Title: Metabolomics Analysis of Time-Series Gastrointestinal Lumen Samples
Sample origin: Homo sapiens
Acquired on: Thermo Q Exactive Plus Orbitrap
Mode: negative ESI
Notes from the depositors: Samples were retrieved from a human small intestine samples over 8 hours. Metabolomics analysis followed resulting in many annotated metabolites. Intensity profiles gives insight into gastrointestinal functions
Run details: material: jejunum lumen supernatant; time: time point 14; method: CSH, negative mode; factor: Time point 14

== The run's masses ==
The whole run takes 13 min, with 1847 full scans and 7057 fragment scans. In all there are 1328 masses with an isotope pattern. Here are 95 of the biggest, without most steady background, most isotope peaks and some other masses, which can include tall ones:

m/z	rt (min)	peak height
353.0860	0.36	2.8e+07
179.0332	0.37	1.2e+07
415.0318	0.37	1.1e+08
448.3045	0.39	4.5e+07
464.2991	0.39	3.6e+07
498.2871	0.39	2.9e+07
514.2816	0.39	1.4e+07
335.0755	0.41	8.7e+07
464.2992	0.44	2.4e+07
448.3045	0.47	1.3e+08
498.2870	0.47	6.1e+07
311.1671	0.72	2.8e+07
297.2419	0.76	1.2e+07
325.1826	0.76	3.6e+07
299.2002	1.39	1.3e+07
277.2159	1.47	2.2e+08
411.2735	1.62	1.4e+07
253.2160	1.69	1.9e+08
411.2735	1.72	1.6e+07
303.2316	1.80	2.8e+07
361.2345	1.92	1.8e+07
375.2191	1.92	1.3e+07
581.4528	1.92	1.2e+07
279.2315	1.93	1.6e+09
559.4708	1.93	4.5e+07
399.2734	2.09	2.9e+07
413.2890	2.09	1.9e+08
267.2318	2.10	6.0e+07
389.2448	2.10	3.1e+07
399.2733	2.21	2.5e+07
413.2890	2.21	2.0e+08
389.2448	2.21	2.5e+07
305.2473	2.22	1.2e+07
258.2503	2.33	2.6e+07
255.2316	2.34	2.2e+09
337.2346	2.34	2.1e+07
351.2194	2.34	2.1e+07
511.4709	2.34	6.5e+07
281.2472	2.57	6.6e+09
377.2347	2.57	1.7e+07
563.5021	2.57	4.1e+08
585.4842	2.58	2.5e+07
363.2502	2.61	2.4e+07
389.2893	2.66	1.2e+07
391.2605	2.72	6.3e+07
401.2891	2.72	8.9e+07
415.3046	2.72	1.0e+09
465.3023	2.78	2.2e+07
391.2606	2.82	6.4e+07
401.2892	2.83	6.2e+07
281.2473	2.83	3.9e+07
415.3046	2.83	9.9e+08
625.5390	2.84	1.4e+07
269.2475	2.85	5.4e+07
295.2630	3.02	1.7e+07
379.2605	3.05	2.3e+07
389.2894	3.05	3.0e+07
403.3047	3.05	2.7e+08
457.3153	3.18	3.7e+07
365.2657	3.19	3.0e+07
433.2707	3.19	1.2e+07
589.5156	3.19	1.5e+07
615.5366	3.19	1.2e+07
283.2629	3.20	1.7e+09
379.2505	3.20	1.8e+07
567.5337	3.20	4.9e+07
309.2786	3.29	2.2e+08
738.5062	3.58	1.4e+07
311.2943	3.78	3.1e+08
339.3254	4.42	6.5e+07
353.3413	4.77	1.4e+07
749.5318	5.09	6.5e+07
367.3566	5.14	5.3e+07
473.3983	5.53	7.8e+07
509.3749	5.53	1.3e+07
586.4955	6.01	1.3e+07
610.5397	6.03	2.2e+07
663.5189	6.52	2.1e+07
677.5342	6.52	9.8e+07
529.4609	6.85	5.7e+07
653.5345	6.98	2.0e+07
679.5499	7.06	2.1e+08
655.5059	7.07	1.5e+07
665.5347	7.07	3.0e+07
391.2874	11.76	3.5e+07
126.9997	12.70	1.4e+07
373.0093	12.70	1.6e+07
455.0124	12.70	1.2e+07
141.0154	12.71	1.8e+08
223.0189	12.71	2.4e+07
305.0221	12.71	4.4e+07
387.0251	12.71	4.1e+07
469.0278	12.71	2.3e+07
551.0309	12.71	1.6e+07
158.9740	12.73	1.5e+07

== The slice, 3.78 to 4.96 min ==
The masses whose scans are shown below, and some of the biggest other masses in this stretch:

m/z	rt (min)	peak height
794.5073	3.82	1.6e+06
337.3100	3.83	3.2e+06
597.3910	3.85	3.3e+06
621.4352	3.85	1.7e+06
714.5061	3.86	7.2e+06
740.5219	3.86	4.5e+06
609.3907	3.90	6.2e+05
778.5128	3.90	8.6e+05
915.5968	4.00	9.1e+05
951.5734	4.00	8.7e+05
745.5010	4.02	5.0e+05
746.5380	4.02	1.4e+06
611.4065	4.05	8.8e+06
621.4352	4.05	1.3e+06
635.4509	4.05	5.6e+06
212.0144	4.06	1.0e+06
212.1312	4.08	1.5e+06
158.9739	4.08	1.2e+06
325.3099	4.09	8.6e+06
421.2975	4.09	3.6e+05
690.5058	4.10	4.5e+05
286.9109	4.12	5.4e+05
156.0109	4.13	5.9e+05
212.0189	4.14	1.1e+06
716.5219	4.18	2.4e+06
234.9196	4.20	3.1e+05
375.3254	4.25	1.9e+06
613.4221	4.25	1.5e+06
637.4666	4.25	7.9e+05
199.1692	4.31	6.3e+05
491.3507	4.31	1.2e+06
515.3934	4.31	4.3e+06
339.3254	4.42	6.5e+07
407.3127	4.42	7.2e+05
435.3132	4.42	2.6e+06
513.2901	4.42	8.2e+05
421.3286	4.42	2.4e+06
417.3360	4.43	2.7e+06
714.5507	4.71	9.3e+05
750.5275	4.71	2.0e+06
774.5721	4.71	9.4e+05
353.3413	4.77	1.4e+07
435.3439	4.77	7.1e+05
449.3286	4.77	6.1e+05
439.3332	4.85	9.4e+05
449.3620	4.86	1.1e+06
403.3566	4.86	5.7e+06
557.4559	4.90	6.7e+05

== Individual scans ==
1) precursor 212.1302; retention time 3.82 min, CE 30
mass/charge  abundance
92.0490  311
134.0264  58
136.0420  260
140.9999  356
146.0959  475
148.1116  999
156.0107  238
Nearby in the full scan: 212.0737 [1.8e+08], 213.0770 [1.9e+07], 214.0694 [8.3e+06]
Unknown. The spectrum may be mixed.

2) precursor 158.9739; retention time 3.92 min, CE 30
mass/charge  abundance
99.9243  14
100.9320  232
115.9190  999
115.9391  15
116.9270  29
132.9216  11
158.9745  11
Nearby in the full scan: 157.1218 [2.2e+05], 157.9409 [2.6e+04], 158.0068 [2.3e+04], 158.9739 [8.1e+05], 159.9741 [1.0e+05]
Likely inorganic or metal-containing ion.

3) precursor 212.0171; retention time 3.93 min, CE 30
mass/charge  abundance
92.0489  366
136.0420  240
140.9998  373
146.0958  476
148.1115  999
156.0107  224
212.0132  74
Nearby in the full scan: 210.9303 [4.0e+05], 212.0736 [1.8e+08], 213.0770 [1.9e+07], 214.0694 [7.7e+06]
Unassigned. The spectrum may be mixed.

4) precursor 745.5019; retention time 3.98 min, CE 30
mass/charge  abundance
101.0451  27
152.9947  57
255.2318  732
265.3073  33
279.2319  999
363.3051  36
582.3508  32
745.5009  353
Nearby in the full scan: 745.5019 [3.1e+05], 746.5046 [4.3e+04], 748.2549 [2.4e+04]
[M-H]- of PG 16:0_18:2, C40H75O10P (rule-based lipid annotation).
Peak formulas, by exact mass:
152.9947: C3H6O5P-
255.2318: C16H31O2-
279.2319: C18H31O2-
745.5009: C40H74O10P- (precursor)

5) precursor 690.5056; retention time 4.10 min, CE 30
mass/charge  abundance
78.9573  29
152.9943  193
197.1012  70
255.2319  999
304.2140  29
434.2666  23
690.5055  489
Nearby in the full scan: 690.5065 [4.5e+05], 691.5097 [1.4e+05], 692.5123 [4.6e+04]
Ion C37H73NO8P-, likely [M-H]- of C37H74NO8P; structure open. Likely class: Glycerophospholipids.
Candidates for C37H74NO8P [M-H]-, with the chance of each:
LNAPE 16:0/N-16:0, CCCCCCCCCCCCCCCC(=O)NCCOP(=O)(O)OCC(O)COC(=O)CCCCCCCCCCCCCCC, p=22%
CCCCCCCCCCCCCCCC(=O)OCC(COC(=O)CCCCCCCCCCCCCCC)OP(=O)(O)OCCN, p=6%
something else, p=72%
Peak formulas, by exact mass:
152.9943: C3H6O5P-
255.2319: C16H31O2-
690.5055: C37H73NO8P- (precursor)

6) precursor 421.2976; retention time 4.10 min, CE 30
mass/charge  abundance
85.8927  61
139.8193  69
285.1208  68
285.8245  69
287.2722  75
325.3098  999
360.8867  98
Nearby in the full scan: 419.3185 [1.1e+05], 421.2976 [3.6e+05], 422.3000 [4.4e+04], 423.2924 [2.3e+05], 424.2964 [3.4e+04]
Formula candidates: C22H45O5S-, score 0.36.

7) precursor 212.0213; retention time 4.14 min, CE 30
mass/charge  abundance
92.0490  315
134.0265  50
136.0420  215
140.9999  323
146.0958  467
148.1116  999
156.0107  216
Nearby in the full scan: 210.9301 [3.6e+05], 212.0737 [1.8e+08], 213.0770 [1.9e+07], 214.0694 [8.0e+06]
Not annotated. The spectrum may be mixed.

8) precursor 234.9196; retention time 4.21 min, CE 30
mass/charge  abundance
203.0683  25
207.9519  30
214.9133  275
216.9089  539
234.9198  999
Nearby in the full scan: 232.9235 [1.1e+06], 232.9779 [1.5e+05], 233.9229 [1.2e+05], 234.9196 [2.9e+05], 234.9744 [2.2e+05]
Likely inorganic or metal-containing ion. A better scan would help confirm this.

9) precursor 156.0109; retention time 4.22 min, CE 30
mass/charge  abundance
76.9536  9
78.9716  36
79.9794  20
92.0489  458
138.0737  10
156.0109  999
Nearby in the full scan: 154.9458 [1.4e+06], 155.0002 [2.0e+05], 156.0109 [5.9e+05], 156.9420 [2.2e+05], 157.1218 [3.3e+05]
Formula candidates: C6H6NO2S-, score 0.56. Top candidate: [M-H]- of C6H7NO2S.

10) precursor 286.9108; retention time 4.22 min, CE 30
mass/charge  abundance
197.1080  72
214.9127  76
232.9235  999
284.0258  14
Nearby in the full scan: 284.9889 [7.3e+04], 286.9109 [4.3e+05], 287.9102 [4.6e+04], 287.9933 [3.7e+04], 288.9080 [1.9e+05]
Likely inorganic or metal-containing ion.

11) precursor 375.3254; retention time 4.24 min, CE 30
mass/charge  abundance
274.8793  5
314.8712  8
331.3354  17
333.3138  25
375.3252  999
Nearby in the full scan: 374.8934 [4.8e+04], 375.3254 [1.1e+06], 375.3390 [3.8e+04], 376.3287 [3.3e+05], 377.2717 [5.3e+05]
Ion C25H43O2-, likely [M-H]- of C25H44O2; structure open.
Candidates for C25H44O2 [M-H]-, with the chance of each:
5-Nonadecylresorcinol, CCCCCCCCCCCCCCCCCCCc1cc(O)cc(O)c1, p=45%
CC(C)CCCCCCCCCCCCCCCCc1cc(O)cc(O)c1 (in silico), p=7%
CC(C)(C)CCCCCCc1c(O)cc(O)cc1CCCCCC(C)(C)C, p=4%
CC(C)(C)CCCCCCc1cc(O)cc(O)c1CCCCCC(C)(C)C, p=3%
something else, p=41%
Peak formulas, by exact mass:
331.3354: C24H43-
333.3138: C23H41O-
375.3252: C25H43O2- (precursor)

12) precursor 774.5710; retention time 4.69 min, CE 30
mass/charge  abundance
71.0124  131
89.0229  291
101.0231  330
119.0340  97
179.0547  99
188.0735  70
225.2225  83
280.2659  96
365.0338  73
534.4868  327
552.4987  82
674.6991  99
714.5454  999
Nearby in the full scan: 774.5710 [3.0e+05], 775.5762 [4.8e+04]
Level 3: C40H77NO9 | [M+CH3COO]- | HexCer 34:1;O3 or isomer. Belongs to hexosylceramide.
Peak formulas, by exact mass:
71.0124: C3H3O2-
89.0229: C3H5O3-
101.0231: C4H5O3-
119.0340: C4H7O4-
179.0547: C6H11O6-
534.4868: C34H64NO3-
552.4987: C34H66NO4-
714.5454: C40H76NO9-

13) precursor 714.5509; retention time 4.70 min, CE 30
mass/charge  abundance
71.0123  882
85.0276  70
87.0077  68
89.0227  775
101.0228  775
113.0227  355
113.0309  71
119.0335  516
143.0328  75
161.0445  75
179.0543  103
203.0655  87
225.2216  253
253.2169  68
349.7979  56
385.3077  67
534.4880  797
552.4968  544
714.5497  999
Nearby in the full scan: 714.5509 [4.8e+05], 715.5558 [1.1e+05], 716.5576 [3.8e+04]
Comes out with scan 12, and the two masses fit one molecule, C40H77NO9, as [M+CH3COO]- there and [M-H]- here. So this ion is probably C40H76NO9-.
Peak formulas, by exact mass:
71.0123: C3H3O2-
87.0077: C3H3O3-
89.0227: C3H5O3-
101.0228: C4H5O3-
113.0227: C5H5O3-
119.0335: C4H7O4-
161.0445: C6H9O5-
179.0543: C6H11O6-
225.2216: C15H29O-
253.2169: C16H29O2-
385.3077: C26H41O2-
534.4880: C34H64NO3-
552.4968: C34H66NO4-
714.5497: C40H76NO9- (precursor)

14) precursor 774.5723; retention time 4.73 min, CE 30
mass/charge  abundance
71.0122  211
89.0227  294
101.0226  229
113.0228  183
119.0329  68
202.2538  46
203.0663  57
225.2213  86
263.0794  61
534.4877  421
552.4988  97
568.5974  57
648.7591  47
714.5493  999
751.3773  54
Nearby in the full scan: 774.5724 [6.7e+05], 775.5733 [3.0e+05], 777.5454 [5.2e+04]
[M+CH3COO]- of C40H77NO9. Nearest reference: HexCer 34:1;O3; the fit is partial. Belongs to hexosylceramide.
Peak formulas, by exact mass:
101.0226: C4H5O3-
113.0228: C5H5O3-
225.2213: C15H29O-
534.4877: C34H64NO3-
552.4988: C34H66NO4-
714.5493: C40H76NO9-

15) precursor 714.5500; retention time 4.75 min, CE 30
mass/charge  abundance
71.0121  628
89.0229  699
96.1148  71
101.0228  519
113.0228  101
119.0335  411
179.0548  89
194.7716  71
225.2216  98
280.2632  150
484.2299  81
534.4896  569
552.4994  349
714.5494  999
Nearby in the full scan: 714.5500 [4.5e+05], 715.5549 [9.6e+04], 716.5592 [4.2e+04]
Appears at about the same time as scan 12, and the two masses fit one molecule, C40H77NO9, as [M+CH3COO]- there and [M-H]- here. The ion is then C40H76NO9-.
Peak formulas, by exact mass:
89.0229: C3H5O3-
101.0228: C4H5O3-
113.0228: C5H5O3-
119.0335: C4H7O4-
179.0548: C6H11O6-
225.2216: C15H29O-
280.2632: C18H34NO-
714.5494: C40H76NO9- (precursor)

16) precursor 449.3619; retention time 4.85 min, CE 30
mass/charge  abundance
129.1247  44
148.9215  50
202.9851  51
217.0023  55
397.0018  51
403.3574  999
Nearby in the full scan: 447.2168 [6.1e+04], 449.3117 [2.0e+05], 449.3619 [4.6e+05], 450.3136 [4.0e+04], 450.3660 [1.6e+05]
Ion formula C28H49O4-; adduct and structure open.
Peak formulas, by exact mass:
403.3574: C27H47O2-

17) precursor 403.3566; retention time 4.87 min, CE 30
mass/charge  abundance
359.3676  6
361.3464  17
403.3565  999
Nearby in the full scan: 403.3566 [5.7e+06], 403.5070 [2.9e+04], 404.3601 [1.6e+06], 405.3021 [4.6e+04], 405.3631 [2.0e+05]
Ion formula C27H47O2-; adduct and structure open.
Peak formulas, by exact mass:
359.3676: C26H47-
361.3464: C25H45O-
403.3565: C27H47O2- (precursor)

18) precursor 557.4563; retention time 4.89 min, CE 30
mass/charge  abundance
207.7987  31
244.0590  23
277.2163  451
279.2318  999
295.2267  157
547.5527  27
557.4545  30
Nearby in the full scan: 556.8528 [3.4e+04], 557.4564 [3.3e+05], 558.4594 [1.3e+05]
Ion formula C36H61O4-; adduct and structure open. Likely class: Fatty Acyls.
Peak formulas, by exact mass:
277.2163: C18H29O2-
279.2318: C18H31O2-
295.2267: C18H31O3-
557.4545: C36H61O4- (precursor)

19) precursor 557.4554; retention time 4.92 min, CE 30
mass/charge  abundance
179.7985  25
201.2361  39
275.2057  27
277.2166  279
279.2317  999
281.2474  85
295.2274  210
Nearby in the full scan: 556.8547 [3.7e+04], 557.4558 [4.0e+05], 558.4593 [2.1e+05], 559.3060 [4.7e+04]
Ion formula C36H61O4-; adduct and structure open. Likely class: Fatty Acyls.
Peak formulas, by exact mass:
277.2166: C18H29O2-
279.2317: C18H31O2-
281.2474: C18H33O2-
295.2274: C18H31O3-

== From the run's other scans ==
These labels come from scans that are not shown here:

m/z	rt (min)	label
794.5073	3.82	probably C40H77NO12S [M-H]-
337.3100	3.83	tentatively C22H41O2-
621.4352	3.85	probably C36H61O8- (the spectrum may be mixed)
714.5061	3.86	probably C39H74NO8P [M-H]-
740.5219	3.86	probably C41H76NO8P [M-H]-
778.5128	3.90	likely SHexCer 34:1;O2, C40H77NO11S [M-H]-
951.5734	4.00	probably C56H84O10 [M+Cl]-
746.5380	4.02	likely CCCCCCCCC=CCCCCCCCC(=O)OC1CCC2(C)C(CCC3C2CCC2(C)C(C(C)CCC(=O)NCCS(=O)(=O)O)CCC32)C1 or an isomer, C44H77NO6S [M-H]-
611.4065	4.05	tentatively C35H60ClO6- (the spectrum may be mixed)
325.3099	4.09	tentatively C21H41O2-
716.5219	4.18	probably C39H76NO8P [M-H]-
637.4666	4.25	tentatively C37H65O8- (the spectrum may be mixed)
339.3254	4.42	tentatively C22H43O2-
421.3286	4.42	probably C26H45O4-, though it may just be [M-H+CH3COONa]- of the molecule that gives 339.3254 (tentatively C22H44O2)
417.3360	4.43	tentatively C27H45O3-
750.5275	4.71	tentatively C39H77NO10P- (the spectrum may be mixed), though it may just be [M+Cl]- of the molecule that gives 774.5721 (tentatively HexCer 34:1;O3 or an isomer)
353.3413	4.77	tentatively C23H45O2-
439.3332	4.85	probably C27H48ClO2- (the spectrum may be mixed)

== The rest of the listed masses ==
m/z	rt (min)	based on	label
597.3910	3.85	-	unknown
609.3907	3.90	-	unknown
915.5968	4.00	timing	probably [M-H]- of the molecule that gives 951.5734 (C56H84O10)
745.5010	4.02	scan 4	PG 16:0_18:2 or its isomer BMP, C40H75O10P [M-H]-
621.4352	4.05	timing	probably [M+HCOO]- of the molecule that gives 611.4065 (tentatively C35H60O6)
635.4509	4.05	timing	probably [M+CH3COO]- of the molecule that gives 611.4065 (tentatively C35H60O6)
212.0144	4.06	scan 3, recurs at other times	unknown (perhaps background, or a peak's tail)
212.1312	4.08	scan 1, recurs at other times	unknown (perhaps background, or a peak's tail)
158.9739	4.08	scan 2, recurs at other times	probably an inorganic or metal-containing ion (perhaps background, or a peak's tail)
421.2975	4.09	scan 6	unknown
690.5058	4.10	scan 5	probably C37H74NO8P [M-H]-
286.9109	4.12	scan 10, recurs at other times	probably an inorganic or metal-containing ion (perhaps background, or a peak's tail)
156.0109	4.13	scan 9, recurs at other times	unknown (perhaps background, or a peak's tail)
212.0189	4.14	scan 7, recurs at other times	unknown (perhaps background, or a peak's tail)
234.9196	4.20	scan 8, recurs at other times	probably an inorganic or metal-containing ion (perhaps background, or a peak's tail)
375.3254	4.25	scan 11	probably C25H44O2 [M-H]-
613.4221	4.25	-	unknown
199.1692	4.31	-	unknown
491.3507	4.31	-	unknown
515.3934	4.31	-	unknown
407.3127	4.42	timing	probably [M-H+HCOONa]- of the molecule that gives 339.3254 (tentatively C22H44O2)
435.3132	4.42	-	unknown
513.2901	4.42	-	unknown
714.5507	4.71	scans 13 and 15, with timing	probably [M-H]- of the molecule that gives 774.5721 (tentatively HexCer 34:1;O3 or an isomer)
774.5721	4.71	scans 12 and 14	tentatively HexCer 34:1;O3 or an isomer, C40H77NO9 [M+CH3COO]-
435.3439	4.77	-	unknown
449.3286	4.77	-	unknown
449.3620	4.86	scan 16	C28H49O4-
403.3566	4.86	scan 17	C27H47O2-
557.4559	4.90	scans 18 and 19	C36H61O4-

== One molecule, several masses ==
- At 4.00 min, 2 masses probably come from one molecule, C56H84O10: 951.5734 [M+Cl]- and 915.5968 [M-H]-.
- At 4.05 min, 3 masses probably come from one molecule, C35H60O6: 611.4065 [M+Cl]-, 621.4352 [M+HCOO]- and 635.4509 [M+CH3COO]-.
- At 4.42 min, 2 masses probably come from one molecule, C22H44O2: 339.3254 [M-H]- and 407.3127 [M-H+HCOONa]-.
- At 4.71 min, 2 masses probably come from one molecule, tentatively HexCer 34:1;O3 or an isomer (C40H77NO9): 774.5721 [M+CH3COO]- and 714.5507 [M-H]-.